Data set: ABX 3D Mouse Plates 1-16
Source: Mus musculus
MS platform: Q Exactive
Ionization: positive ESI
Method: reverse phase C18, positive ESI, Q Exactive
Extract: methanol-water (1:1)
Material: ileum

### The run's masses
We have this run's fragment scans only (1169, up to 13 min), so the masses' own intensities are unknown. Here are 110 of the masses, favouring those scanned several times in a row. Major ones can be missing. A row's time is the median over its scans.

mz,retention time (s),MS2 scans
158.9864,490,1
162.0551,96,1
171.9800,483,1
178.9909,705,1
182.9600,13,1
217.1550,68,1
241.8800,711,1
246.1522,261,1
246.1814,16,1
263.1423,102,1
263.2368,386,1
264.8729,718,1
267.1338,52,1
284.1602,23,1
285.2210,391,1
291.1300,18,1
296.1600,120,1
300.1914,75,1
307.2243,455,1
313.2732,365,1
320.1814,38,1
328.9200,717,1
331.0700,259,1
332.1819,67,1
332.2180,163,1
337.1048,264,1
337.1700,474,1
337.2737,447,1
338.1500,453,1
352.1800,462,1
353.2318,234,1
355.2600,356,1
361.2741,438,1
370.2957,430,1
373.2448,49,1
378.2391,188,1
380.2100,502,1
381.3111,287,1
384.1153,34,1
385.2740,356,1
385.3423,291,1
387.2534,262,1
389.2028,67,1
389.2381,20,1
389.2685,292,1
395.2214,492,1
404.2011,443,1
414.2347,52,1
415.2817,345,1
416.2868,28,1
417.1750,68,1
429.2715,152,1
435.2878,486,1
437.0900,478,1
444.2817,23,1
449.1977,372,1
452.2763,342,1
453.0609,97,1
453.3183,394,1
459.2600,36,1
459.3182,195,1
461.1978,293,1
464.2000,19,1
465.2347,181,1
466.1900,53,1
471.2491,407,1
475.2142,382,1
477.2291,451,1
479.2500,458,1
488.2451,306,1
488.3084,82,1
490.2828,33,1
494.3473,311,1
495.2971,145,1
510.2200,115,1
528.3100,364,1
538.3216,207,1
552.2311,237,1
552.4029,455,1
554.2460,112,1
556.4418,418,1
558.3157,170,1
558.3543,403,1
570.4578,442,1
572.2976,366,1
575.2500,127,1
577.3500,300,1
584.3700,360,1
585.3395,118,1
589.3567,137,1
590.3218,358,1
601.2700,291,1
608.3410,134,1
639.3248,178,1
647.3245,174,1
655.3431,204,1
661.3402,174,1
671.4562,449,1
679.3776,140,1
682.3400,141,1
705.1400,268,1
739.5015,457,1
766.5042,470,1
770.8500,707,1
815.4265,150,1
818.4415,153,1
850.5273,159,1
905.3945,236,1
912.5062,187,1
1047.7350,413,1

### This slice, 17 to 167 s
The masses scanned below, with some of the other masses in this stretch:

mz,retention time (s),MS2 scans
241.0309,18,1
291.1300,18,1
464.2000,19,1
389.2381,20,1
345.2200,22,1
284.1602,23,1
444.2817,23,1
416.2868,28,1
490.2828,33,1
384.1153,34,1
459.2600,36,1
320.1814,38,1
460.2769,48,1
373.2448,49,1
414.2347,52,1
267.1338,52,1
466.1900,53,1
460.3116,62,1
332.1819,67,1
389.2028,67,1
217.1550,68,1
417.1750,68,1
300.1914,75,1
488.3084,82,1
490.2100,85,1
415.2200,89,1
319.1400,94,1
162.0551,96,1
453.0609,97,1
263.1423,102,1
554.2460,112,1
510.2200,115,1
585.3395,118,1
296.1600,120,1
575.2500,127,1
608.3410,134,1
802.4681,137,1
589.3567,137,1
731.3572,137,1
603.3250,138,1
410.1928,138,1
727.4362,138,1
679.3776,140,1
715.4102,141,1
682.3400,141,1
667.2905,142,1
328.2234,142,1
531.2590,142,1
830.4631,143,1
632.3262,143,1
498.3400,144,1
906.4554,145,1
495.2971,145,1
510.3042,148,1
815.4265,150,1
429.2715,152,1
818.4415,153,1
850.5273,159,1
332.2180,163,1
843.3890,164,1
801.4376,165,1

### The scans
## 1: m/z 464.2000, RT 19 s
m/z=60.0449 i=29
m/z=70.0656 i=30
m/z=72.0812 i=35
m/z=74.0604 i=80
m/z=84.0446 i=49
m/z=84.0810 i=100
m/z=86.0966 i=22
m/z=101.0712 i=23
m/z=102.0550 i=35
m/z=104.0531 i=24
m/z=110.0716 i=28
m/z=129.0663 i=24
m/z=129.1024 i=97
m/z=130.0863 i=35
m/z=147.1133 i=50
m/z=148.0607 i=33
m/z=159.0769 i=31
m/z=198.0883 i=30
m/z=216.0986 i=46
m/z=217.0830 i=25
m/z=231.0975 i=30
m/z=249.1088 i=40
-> Likely formula C17H29N5O10 ([M+H]+, ion C17H30N5O10+). A better scan would help confirm this. Confidence 0.85.
Ranked candidates for C17H29N5O10 [M+H]+:
CC(O)C(N)C(=O)NC(CC(N)=O)C(=O)NC(C(=O)NC(CCC(=O)O)C(=O)O)C(C)O (in silico) (0.13)
other (0.87)
Peaks:
m/z 249.1088 C9H17N2O6+
m/z 231.0975 C9H15N2O5+
m/z 217.0830 C8H13N2O5+
m/z 216.0986 C8H14N3O4+
m/z 198.0883 C8H12N3O3+
m/z 159.0769 C6H11N2O3+
m/z 148.0607 C5H10NO4+
m/z 147.1133 C6H15N2O2+
m/z 130.0863 C6H12NO2+
m/z 129.1024 C6H13N2O+
m/z 129.0663 C5H9N2O2+
m/z 110.0716 C5H8N3+
m/z 102.0550 C4H8NO2+
m/z 101.0712 C4H9N2O+
m/z 86.0966 C5H12N+
m/z 84.0810 C5H10N+
m/z 84.0446 C4H6NO+
m/z 74.0604 C3H8NO+
m/z 72.0812 C4H10N+
m/z 70.0656 C4H8N+
m/z 60.0449 C2H6NO+

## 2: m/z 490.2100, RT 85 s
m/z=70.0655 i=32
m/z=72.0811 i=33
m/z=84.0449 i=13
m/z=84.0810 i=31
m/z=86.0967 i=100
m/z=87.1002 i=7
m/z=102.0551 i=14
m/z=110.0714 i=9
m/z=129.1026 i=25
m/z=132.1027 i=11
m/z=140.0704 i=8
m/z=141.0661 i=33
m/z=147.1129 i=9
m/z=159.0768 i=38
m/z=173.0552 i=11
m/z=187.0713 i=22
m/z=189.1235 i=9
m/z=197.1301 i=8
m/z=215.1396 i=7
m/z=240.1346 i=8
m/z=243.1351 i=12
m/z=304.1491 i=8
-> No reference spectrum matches. No formula scored well. Low-mass fragments fit 173.0552 C6H9N2O4+, 159.0768 C6H11N2O3+, 147.1129 C6H15N2O2+, 141.0661 C6H9N2O2+, 132.1027 C6H14NO2+, 129.1026 C6H13N2O+, 110.0714 C5H8N3+, 102.0551 C4H8NO2+, 86.0967 C5H12N+, 84.0810 C5H10N+, 84.0449 C4H6NO+, 72.0811 C4H10N+, 70.0655 C4H8N+.

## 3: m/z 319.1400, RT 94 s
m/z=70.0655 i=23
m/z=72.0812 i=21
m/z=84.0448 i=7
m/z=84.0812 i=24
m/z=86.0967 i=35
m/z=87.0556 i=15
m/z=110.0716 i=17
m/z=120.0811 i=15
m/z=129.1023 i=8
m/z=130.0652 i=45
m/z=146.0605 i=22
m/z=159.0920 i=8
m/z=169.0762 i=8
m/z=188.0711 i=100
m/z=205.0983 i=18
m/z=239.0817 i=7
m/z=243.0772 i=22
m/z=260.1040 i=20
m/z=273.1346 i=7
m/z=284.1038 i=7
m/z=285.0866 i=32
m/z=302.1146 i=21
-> Likely Asn-Trp, NC(=O)CC(N)C(=O)NC(Cc1c[nH]c2ccccc12)C(=O)O or a close isomer (C15H18N4O4, [M+H]+). Confidence 0.74. Likely class: Carboxylic acids and derivatives.
Peaks:
m/z 302.1146 C15H16N3O4+ (NH3 lost)
m/z 284.1038 C15H14N3O3+ (H2O + NH3 lost)
m/z 273.1346 C14H17N4O2+ (CH2O2 lost)
m/z 260.1040 C13H14N3O3+ (C2H5NO lost)
m/z 243.0772 C13H11N2O3+ (C2H8N2O lost)
m/z 239.0817 C14H11N2O2+
m/z 205.0983 C11H13N2O2+ (C4H6N2O2 lost)
m/z 188.0711 C11H10NO2+ (C4H9N3O2 lost)
m/z 169.0762 C11H9N2+ (C4H10N2O4 lost)
m/z 159.0920 C10H11N2+ (C5H8N2O4 lost)
m/z 146.0605 C9H8NO+ (C6H11N3O3 lost)
m/z 130.0652 C9H8N+ (C6H11N3O4 lost)
m/z 129.1023 C6H13N2O+ (C9H6N2O3 lost)
m/z 120.0811 C8H10N+ (C7H9N3O4 lost)
m/z 110.0716 C5H8N3+
m/z 87.0556 C3H7N2O+
m/z 86.0967 C5H12N+
m/z 84.0812 C5H10N+
m/z 84.0448 C4H6NO+
m/z 72.0812 C4H10N+
m/z 70.0655 C4H8N+

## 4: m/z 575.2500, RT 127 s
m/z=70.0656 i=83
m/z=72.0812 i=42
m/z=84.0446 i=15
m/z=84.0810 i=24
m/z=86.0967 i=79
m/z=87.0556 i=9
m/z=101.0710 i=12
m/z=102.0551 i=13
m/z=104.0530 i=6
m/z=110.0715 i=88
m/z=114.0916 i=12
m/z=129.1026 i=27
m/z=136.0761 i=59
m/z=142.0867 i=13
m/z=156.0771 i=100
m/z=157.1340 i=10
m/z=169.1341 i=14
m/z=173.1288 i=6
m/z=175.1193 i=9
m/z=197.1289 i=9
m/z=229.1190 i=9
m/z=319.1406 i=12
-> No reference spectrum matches. No formula scored well. Low-mass fragments fit 173.1288 C8H17N2O2+, 169.1341 C9H17N2O+, 157.1340 C8H17N2O+, 156.0771 C6H10N3O2+, 142.0867 C7H12NO2+, 136.0761 C8H10NO+, 129.1026 C6H13N2O+, 114.0916 C6H12NO+, 110.0715 C5H8N3+, 102.0551 C4H8NO2+, 101.0710 C4H9N2O+, 87.0556 C3H7N2O+, 86.0967 C5H12N+, 84.0810 C5H10N+, 84.0446 C4H6NO+, 72.0812 C4H10N+, 70.0656 C4H8N+.

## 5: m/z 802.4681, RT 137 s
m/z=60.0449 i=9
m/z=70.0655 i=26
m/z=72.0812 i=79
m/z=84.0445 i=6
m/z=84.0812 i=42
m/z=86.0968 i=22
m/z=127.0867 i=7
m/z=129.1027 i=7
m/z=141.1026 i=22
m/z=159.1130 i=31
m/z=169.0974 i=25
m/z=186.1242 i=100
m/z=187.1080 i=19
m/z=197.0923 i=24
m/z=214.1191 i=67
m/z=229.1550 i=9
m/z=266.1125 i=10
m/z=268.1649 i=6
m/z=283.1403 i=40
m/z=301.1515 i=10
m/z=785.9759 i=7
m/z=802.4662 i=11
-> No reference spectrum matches. No formula scored well. Low-mass fragments fit 169.0974 C8H13N2O2+, 159.1130 C7H15N2O2+, 141.1026 C7H13N2O+, 129.1027 C6H13N2O+, 127.0867 C6H11N2O+, 86.0968 C5H12N+, 84.0812 C5H10N+, 84.0445 C4H6NO+, 72.0812 C4H10N+, 70.0655 C4H8N+, 60.0449 C2H6NO+.

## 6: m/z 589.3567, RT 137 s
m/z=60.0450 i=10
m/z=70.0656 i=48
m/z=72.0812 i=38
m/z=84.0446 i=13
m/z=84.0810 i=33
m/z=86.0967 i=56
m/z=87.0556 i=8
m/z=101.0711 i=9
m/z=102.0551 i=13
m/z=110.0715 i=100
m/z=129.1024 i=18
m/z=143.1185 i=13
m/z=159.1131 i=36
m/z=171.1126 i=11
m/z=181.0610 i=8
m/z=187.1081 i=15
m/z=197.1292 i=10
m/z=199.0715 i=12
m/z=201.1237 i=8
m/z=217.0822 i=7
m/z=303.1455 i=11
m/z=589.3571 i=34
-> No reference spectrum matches. No formula scored well. Low-mass fragments fit 159.1131 C7H15N2O2+, 143.1185 C7H15N2O+, 129.1024 C6H13N2O+, 110.0715 C5H8N3+, 102.0551 C4H8NO2+, 101.0711 C4H9N2O+, 87.0556 C3H7N2O+, 86.0967 C5H12N+, 84.0810 C5H10N+, 84.0446 C4H6NO+, 72.0812 C4H10N+, 70.0656 C4H8N+, 60.0450 C2H6NO+.

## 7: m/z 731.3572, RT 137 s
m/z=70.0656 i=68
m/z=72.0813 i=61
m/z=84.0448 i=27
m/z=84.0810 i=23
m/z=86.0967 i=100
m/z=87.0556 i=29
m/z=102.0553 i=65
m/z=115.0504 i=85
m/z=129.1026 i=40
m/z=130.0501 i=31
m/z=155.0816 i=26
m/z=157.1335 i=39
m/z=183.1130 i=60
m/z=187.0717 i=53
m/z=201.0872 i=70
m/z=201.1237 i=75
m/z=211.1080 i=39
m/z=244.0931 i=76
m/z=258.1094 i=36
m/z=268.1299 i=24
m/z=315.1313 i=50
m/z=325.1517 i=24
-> Likely formula C30H50N8O13 ([M+H]+, ion C30H51N8O13+). Confidence 0.84. Likely class: Polypeptides.
Peaks:
m/z 244.0931 C9H14N3O5+
m/z 211.1080 C10H15N2O3+
m/z 201.1237 C9H17N2O3+
m/z 201.0872 C8H13N2O4+
m/z 187.0717 C7H11N2O4+
m/z 183.1130 C9H15N2O2+
m/z 157.1335 C8H17N2O+
m/z 155.0816 C7H11N2O2+
m/z 130.0501 C5H8NO3+
m/z 129.1026 C6H13N2O+
m/z 115.0504 C4H7N2O2+
m/z 102.0553 C4H8NO2+
m/z 87.0556 C3H7N2O+
m/z 86.0967 C5H12N+
m/z 84.0810 C5H10N+
m/z 84.0448 C4H6NO+
m/z 72.0813 C4H10N+
m/z 70.0656 C4H8N+

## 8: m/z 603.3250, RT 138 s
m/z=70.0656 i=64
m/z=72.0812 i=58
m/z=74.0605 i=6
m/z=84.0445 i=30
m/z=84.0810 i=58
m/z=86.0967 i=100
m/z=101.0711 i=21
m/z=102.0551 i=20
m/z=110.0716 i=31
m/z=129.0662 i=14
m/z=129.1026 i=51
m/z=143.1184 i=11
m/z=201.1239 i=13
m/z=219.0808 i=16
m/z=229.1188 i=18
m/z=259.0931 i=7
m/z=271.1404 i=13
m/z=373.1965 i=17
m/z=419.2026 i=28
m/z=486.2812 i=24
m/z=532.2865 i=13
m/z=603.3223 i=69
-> Likely formula C26H44N8O7 ([M+Na]+, ion C26H44N8NaO7+). Confidence 0.84. Likely class: Polypeptides. Another ion of the same compound would help confirm this.
Peaks:
m/z 603.3223 C26H44N8NaO7+ precursor
m/z 229.1188 C10H17N2O4+
m/z 201.1239 C9H17N2O3+
m/z 143.1184 C7H15N2O+
m/z 129.1026 C6H13N2O+
m/z 129.0662 C5H9N2O2+
m/z 110.0716 C5H8N3+
m/z 102.0551 C4H8NO2+
m/z 101.0711 C4H9N2O+
m/z 86.0967 C5H12N+
m/z 84.0810 C5H10N+
m/z 84.0445 C4H6NO+
m/z 74.0605 C3H8NO+
m/z 72.0812 C4H10N+
m/z 70.0656 C4H8N+

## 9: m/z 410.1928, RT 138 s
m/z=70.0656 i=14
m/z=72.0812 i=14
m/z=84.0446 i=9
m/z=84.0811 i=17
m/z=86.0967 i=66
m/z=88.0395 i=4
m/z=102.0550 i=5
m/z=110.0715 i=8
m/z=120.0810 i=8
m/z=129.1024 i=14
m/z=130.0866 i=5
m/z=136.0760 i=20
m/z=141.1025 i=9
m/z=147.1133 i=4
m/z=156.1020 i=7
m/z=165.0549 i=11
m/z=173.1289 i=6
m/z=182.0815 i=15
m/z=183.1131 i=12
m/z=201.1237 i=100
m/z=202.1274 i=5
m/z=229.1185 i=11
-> [M+H]+ of C19H27N3O7; a weak lead is Asp-Ile-Tyr, CCC(C)C(NC(=O)C(N)CC(=O)O)C(=O)NC(Cc1ccc(O)cc1)C(=O)O or something close to it. Confidence 0.52.
Ranked candidates for C19H27N3O7 [M+H]+:
Asp-Ile-Tyr, CCC(C)C(NC(=O)C(N)CC(=O)O)C(=O)NC(Cc1ccc(O)cc1)C(=O)O (0.32)
Asp-Leu-Tyr, CC(C)CC(NC(=O)C(N)CC(=O)O)C(=O)NC(Cc1ccc(O)cc1)C(=O)O (0.08)
other (0.60)
Peaks:
m/z 229.1185 C10H17N2O4+ (C9H11NO3 lost)
m/z 201.1237 C9H17N2O3+
m/z 183.1131 C9H15N2O2+
m/z 182.0815 C9H12NO3+
m/z 173.1289 C8H17N2O2+
m/z 165.0549 C9H9O3+
m/z 156.1020 C8H14NO2+
m/z 141.1025 C7H13N2O+
m/z 136.0760 C8H10NO+
m/z 130.0866 C6H12NO2+
m/z 129.1024 C6H13N2O+
m/z 120.0810 C8H10N+
m/z 110.0715 C5H8N3+
m/z 102.0550 C4H8NO2+
m/z 88.0395 C3H6NO2+
m/z 86.0967 C5H12N+
m/z 84.0811 C5H10N+
m/z 84.0446 C4H6NO+
m/z 72.0812 C4H10N+
m/z 70.0656 C4H8N+

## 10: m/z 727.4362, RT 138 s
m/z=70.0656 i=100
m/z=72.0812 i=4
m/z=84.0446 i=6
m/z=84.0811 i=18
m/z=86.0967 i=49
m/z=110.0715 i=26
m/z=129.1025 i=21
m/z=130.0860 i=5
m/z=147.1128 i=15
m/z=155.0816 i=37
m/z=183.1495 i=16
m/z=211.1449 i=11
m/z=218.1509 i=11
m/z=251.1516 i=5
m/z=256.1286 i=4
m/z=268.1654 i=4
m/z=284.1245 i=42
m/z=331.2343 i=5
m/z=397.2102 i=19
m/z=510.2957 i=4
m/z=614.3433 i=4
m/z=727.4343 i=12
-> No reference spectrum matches. No formula scored well. Low-mass fragments fit 155.0816 C7H11N2O2+, 147.1128 C6H15N2O2+, 129.1025 C6H13N2O+, 110.0715 C5H8N3+, 86.0967 C5H12N+, 84.0811 C5H10N+, 84.0446 C4H6NO+, 70.0656 C4H8N+.

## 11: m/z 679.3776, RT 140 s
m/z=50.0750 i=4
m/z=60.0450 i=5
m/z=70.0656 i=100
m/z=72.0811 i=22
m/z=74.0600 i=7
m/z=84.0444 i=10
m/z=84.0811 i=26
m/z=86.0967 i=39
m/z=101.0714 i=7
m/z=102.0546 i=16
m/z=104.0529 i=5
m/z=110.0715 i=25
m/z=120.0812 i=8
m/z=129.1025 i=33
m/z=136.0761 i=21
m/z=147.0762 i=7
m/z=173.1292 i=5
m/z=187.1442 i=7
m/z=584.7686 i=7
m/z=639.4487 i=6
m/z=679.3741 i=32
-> Tentative composition C31H51N8O9+. Another ion of the same compound would help confirm this. Confidence 0.58.
Peaks:
m/z 679.3741 C31H51N8O9+ precursor
m/z 187.1442 C9H19N2O2+
m/z 173.1292 C8H17N2O2+
m/z 147.0762 C5H11N2O3+
m/z 136.0761 C8H10NO+
m/z 129.1025 C6H13N2O+
m/z 120.0812 C8H10N+
m/z 110.0715 C5H8N3+
m/z 102.0546 C4H8NO2+
m/z 101.0714 C4H9N2O+
m/z 86.0967 C5H12N+
m/z 84.0811 C5H10N+
m/z 84.0444 C4H6NO+
m/z 74.0600 C3H8NO+
m/z 72.0811 C4H10N+
m/z 70.0656 C4H8N+
m/z 60.0450 C2H6NO+

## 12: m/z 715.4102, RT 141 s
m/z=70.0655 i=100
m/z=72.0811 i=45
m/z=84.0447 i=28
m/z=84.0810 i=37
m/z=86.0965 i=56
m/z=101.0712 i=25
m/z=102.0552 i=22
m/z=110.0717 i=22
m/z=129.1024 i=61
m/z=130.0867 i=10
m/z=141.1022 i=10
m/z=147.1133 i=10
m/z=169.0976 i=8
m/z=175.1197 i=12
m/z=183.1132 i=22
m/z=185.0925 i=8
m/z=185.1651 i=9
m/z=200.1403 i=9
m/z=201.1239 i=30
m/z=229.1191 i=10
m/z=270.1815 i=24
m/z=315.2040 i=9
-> Likely formula C30H54N10O10 ([M+H]+, ion C30H55N10O10+). A better scan would help confirm this. Confidence 0.84.
Peaks:
m/z 270.1815 C13H24N3O3+
m/z 201.1239 C9H17N2O3+
m/z 200.1403 C9H18N3O2+
m/z 185.1651 C10H21N2O+
m/z 185.0925 C8H13N2O3+
m/z 183.1132 C9H15N2O2+
m/z 175.1197 C6H15N4O2+
m/z 169.0976 C8H13N2O2+
m/z 147.1133 C6H15N2O2+
m/z 141.1022 C7H13N2O+
m/z 130.0867 C6H12NO2+
m/z 129.1024 C6H13N2O+
m/z 110.0717 C5H8N3+
m/z 102.0552 C4H8NO2+
m/z 101.0712 C4H9N2O+
m/z 86.0965 C5H12N+
m/z 84.0810 C5H10N+
m/z 84.0447 C4H6NO+
m/z 72.0811 C4H10N+
m/z 70.0655 C4H8N+

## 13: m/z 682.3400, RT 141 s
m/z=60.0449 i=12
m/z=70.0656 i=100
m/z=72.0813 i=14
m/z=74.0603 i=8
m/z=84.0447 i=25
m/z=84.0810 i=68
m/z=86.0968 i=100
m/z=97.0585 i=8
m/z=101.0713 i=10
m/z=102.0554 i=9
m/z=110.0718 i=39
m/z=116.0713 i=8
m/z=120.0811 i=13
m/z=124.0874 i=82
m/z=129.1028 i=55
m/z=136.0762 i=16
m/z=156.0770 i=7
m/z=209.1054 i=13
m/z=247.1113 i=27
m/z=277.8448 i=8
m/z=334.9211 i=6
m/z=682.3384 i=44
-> Likely formula C28H49N7O11 ([M+Na]+, ion C28H49N7NaO11+). Confidence 0.89. Likely class: Carboxylic acids and derivatives. Another ion of the same compound would help confirm this.
Peaks:
m/z 682.3384 C28H49N7NaO11+ precursor
m/z 247.1113 C18H15O+
m/z 209.1054 C12H14N2Na+
m/z 156.0770 C6H10N3O2+
m/z 136.0762 C8H10NO+
m/z 129.1028 C6H13N2O+
m/z 124.0874 C6H10N3+
m/z 120.0811 C8H10N+
m/z 116.0713 C5H10NO2+
m/z 110.0718 C5H8N3+
m/z 102.0554 C4H8NO2+
m/z 101.0713 C4H9N2O+
m/z 86.0968 C5H12N+
m/z 84.0810 C5H10N+
m/z 84.0447 C4H6NO+
m/z 74.0603 C3H8NO+
m/z 72.0813 C4H10N+
m/z 70.0656 C4H8N+
m/z 60.0449 C2H6NO+

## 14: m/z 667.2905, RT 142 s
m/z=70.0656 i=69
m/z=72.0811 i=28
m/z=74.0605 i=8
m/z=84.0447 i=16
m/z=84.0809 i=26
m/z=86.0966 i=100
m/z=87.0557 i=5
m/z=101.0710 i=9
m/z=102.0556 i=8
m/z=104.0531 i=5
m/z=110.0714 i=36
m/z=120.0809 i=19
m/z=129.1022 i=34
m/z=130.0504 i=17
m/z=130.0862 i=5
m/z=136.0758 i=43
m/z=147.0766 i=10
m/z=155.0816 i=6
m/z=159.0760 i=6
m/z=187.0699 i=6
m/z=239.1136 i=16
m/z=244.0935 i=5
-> Tentative composition C29H43N6O12+. Another ion of the same compound would help confirm this. Confidence 0.51.
Peaks:
m/z 244.0935 C9H14N3O5+
m/z 159.0760 C6H11N2O3+
m/z 155.0816 C7H11N2O2+
m/z 147.0766 C5H11N2O3+
m/z 136.0758 C8H10NO+
m/z 130.0862 C6H12NO2+
m/z 130.0504 C5H8NO3+
m/z 129.1022 C6H13N2O+
m/z 120.0809 C8H10N+
m/z 110.0714 C5H8N3+
m/z 102.0556 C4H8NO2+
m/z 101.0710 C4H9N2O+
m/z 87.0557 C3H7N2O+
m/z 86.0966 C5H12N+
m/z 84.0809 C5H10N+
m/z 84.0447 C4H6NO+
m/z 74.0605 C3H8NO+
m/z 72.0811 C4H10N+
m/z 70.0656 C4H8N+

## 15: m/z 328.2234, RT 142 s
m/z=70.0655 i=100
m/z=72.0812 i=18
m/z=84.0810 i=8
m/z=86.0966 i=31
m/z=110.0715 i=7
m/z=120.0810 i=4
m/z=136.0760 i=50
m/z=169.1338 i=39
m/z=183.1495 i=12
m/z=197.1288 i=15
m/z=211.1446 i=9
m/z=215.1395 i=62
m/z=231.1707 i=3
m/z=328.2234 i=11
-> [M+H]+ of C16H29N3O4; a weak lead is Ile-Pro-Val, CCC(C)C(N)C(=O)N1CCCC1C(=O)NC(C(=O)O)C(C)C or something close to it. Confidence 0.52.
Peaks:
m/z 328.2234 C16H30N3O4+ precursor
m/z 215.1395 C10H19N2O3+ (C6H11NO lost)
m/z 211.1446 C11H19N2O2+ (C5H11NO2 lost)
m/z 197.1288 C10H17N2O2+ (C6H13NO2 lost)
m/z 183.1495 C10H19N2O+ (C6H11NO3 lost)
m/z 169.1338 C9H17N2O+ (C7H13NO3 lost)
m/z 136.0760 C8H10NO+ (C8H20N2O3 lost)
m/z 120.0810 C8H10N+
m/z 110.0715 C5H8N3+
m/z 86.0966 C5H12N+
m/z 84.0810 C5H10N+
m/z 72.0812 C4H10N+
m/z 70.0655 C4H8N+

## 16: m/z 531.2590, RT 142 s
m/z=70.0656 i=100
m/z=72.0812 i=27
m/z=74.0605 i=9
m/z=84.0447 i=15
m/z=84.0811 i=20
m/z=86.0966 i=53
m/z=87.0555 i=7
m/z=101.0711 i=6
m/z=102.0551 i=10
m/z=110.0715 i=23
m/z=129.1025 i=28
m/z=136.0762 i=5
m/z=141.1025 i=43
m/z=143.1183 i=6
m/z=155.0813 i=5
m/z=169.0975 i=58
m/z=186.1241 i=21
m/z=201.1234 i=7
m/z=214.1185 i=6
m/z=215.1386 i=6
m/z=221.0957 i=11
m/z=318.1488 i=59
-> Tentative composition C22H39N6O7S+. Confidence 0.70.
Ranked candidates for C22H38N6O7S [M+H]+:
CSCCC(NC(=O)C(C)NC(=O)C1CCCN1C(=O)C(NC(=O)C(N)CC(N)=O)C(C)C)C(=O)O (in silico) (0.17)
other (0.83)
Peaks:
m/z 215.1386 C10H19N2O3+
m/z 214.1185 C9H16N3O3+
m/z 201.1234 C9H17N2O3+
m/z 186.1241 C8H16N3O2+
m/z 169.0975 C8H13N2O2+
m/z 155.0813 C7H11N2O2+
m/z 143.1183 C7H15N2O+
m/z 141.1025 C7H13N2O+
m/z 136.0762 C8H10NO+
m/z 129.1025 C6H13N2O+
m/z 110.0715 C5H8N3+
m/z 102.0551 C4H8NO2+
m/z 101.0711 C4H9N2O+
m/z 87.0555 C3H7N2O+
m/z 86.0966 C5H12N+
m/z 84.0811 C5H10N+
m/z 84.0447 C4H6NO+
m/z 74.0605 C3H8NO+
m/z 72.0812 C4H10N+
m/z 70.0656 C4H8N+

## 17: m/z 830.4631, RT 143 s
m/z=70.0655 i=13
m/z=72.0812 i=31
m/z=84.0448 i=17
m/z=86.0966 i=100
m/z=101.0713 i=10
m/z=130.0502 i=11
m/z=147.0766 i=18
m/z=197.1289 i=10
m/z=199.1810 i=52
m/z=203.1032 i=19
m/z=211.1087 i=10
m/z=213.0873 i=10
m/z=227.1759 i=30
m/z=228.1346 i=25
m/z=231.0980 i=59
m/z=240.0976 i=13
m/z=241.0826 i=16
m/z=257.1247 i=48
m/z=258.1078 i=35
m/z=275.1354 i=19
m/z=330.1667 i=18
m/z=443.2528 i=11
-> Tentative composition C36H64N9O13+. Confidence 0.64.
Peaks:
m/z 275.1354 C10H19N4O5+
m/z 257.1247 C10H17N4O4+
m/z 240.0976 C10H14N3O4+
m/z 231.0980 C9H15N2O5+
m/z 228.1346 C10H18N3O3+
m/z 227.1759 C12H23N2O2+
m/z 213.0873 C9H13N2O4+
m/z 211.1087 C10H15N2O3+
m/z 203.1032 C8H15N2O4+
m/z 199.1810 C11H23N2O+
m/z 197.1289 C10H17N2O2+
m/z 147.0766 C5H11N2O3+
m/z 130.0502 C5H8NO3+
m/z 101.0713 C4H9N2O+
m/z 86.0966 C5H12N+
m/z 84.0448 C4H6NO+
m/z 72.0812 C4H10N+
m/z 70.0655 C4H8N+

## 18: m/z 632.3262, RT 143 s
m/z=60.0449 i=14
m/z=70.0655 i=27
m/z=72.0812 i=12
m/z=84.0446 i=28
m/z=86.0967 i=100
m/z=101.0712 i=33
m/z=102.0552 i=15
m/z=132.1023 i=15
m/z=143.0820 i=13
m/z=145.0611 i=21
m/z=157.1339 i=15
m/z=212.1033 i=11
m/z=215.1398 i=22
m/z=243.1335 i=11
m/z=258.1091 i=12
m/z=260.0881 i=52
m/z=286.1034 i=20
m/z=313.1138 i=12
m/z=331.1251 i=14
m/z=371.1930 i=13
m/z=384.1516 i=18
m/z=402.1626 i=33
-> Likely formula C26H45N7O11 ([M+H]+, ion C26H46N7O11+). Confidence 0.75.
Peaks:
m/z 402.1626 C15H24N5O8+
m/z 286.1034 C11H16N3O6+
m/z 260.0881 C9H14N3O6+
m/z 243.1335 C11H19N2O4+
m/z 215.1398 C10H19N2O3+
m/z 212.1033 C9H14N3O3+
m/z 157.1339 C8H17N2O+
m/z 145.0611 C5H9N2O3+
m/z 143.0820 C6H11N2O2+
m/z 132.1023 C6H14NO2+
m/z 102.0552 C4H8NO2+
m/z 101.0712 C4H9N2O+
m/z 86.0967 C5H12N+
m/z 84.0446 C4H6NO+
m/z 72.0812 C4H10N+
m/z 70.0655 C4H8N+
m/z 60.0449 C2H6NO+

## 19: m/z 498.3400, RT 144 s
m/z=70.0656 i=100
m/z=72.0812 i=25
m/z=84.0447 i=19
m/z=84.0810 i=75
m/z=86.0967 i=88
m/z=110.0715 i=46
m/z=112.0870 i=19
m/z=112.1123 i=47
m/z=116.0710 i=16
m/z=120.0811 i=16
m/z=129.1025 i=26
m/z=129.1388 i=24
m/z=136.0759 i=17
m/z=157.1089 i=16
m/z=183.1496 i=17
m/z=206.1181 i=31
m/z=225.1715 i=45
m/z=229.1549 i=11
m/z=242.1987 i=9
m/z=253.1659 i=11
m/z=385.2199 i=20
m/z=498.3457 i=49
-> Likely formula C23H43N7O5 ([M+H]+, ion C23H44N7O5+). Confidence 0.88.
Ranked candidates for C23H43N7O5 [M+H]+:
CCC(C)C(NC(=O)C(N)CCCNC(=N)N)C(=O)NC(C(=O)N1CCCC1C(=O)O)C(C)CC (in silico) (0.04)
CCC(C)C(NC(=O)C(N)CCCNC(=N)N)C(=O)NC(CC(C)C)C(=O)N1CCCC1C(=O)O (in silico) (0.03)
CCC(C)C(NC(=O)C(CC(C)C)NC(=O)C(N)CCCNC(=N)N)C(=O)N1CCCC1C(=O)O (in silico) (0.03)
other (0.90)
Peaks:
m/z 498.3457 C23H44N7O5+ precursor
m/z 385.2199 C16H29N6O5+ (C7H15N lost)
m/z 253.1659 C12H21N4O2+
m/z 242.1987 C11H24N5O+
m/z 229.1549 C11H21N2O3+
m/z 225.1715 C11H21N4O+
m/z 206.1181 C12H16NO2+
m/z 183.1496 C10H19N2O+
m/z 157.1089 C6H13N4O+
m/z 136.0759 C8H10NO+
m/z 129.1388 C7H17N2+
m/z 129.1025 C6H13N2O+
m/z 120.0811 C8H10N+
m/z 116.0710 C5H10NO2+
m/z 112.1123 C7H14N+
m/z 112.0870 C5H10N3+
m/z 110.0715 C5H8N3+
m/z 86.0967 C5H12N+
m/z 84.0810 C5H10N+
m/z 84.0447 C4H6NO+
m/z 72.0812 C4H10N+
m/z 70.0656 C4H8N+

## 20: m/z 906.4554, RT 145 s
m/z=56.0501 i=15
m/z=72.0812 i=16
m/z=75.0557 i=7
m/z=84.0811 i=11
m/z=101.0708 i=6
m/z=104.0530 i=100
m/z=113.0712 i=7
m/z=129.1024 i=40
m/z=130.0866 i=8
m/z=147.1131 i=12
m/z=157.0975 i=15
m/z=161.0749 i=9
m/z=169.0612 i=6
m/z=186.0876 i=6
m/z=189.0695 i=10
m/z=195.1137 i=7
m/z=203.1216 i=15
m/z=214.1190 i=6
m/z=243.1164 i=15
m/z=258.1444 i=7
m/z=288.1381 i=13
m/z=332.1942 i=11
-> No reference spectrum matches. No formula scored well. Low-mass fragments fit 169.0612 C7H9N2O3+, 157.0975 C7H13N2O2+, 147.1131 C6H15N2O2+, 130.0866 C6H12NO2+, 129.1024 C6H13N2O+, 113.0712 C5H9N2O+, 101.0708 C4H9N2O+, 84.0811 C5H10N+, 75.0557 C2H7N2O+, 72.0812 C4H10N+, 56.0501 C3H6N+.

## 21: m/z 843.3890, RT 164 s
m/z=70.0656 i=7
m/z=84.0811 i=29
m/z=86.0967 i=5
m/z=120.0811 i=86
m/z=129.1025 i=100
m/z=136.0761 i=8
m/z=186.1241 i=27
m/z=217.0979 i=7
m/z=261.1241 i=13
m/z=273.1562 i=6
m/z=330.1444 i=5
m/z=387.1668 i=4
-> Tentative composition C39H55N8O13+. Confidence 0.83. Likely class: Polypeptides.
Peaks:
m/z 330.1444 C17H20N3O4+
m/z 273.1562 C11H21N4O4+
m/z 261.1241 C14H17N2O3+
m/z 217.0979 C12H13N2O2+
m/z 186.1241 C8H16N3O2+
m/z 136.0761 C8H10NO+
m/z 129.1025 C6H13N2O+
m/z 120.0811 C8H10N+
m/z 86.0967 C5H12N+
m/z 84.0811 C5H10N+
m/z 70.0656 C4H8N+

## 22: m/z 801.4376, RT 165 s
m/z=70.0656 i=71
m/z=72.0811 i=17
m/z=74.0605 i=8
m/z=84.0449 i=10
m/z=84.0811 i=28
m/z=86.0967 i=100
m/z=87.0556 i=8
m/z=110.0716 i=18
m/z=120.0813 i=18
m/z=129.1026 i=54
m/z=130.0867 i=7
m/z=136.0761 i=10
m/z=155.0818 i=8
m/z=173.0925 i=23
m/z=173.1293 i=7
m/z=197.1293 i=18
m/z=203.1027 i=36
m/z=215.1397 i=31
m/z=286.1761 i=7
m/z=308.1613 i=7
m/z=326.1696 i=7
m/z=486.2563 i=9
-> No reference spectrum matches. No formula scored well. Low-mass fragments fit 173.0925 C7H13N2O3+, 155.0818 C7H11N2O2+, 136.0761 C8H10NO+, 130.0867 C6H12NO2+, 129.1026 C6H13N2O+, 120.0813 C8H10N+, 110.0716 C5H8N3+, 87.0556 C3H7N2O+, 86.0967 C5H12N+, 84.0811 C5H10N+, 84.0449 C4H6NO+, 74.0605 C3H8NO+, 72.0811 C4H10N+, 70.0656 C4H8N+.

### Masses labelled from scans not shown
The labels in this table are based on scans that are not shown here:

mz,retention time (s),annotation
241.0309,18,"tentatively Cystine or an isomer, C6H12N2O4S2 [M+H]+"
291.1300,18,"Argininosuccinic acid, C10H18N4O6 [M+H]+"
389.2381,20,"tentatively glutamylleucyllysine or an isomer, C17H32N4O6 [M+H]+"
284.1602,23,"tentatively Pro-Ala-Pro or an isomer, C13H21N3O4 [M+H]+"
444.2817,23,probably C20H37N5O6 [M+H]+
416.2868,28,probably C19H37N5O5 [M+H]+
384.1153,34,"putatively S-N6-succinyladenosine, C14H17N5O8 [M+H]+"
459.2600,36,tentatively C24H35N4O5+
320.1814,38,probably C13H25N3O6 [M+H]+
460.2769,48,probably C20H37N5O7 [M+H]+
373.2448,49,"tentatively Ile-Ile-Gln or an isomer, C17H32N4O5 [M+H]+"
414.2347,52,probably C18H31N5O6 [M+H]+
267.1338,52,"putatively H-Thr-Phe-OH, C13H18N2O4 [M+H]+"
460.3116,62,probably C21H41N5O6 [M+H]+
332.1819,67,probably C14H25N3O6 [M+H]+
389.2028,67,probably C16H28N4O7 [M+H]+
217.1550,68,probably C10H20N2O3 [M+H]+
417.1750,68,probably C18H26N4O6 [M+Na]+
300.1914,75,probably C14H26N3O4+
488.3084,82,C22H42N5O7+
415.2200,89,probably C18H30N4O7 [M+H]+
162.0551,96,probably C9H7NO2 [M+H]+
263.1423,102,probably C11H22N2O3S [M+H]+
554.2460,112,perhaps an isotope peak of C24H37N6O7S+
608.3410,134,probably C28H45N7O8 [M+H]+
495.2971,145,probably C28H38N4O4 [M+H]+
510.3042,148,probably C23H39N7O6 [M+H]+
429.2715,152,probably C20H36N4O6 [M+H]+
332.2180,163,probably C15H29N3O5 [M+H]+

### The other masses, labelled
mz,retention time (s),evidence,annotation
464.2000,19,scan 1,probably C17H29N5O10 [M+H]+
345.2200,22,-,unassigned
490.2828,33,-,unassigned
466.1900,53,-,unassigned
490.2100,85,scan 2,unassigned
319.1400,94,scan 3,"likely Asn-Trp or an isomer, C15H18N4O4 [M+H]+"
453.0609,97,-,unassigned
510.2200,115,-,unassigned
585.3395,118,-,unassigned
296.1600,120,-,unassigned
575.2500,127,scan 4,unassigned
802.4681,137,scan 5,unassigned
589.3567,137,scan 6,unassigned
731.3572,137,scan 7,probably C30H50N8O13 [M+H]+
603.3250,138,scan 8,probably C26H44N8O7 [M+Na]+
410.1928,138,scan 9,"tentatively Asp-Ile-Tyr or an isomer, C19H27N3O7 [M+H]+"
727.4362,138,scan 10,unassigned
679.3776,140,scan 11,tentatively C31H51N8O9+
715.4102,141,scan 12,probably C30H54N10O10 [M+H]+
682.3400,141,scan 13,probably C28H49N7O11 [M+Na]+
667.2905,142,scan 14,tentatively C29H43N6O12+
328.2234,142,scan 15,"tentatively Ile-Pro-Val or an isomer, C16H29N3O4 [M+H]+"
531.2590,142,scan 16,tentatively C22H39N6O7S+
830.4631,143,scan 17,tentatively C36H64N9O13+
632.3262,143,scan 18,probably C26H45N7O11 [M+H]+
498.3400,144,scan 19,probably C23H43N7O5 [M+H]+
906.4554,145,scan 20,unassigned
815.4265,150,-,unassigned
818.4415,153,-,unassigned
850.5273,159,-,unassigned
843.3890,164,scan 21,tentatively C39H55N8O13+
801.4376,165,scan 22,unassigned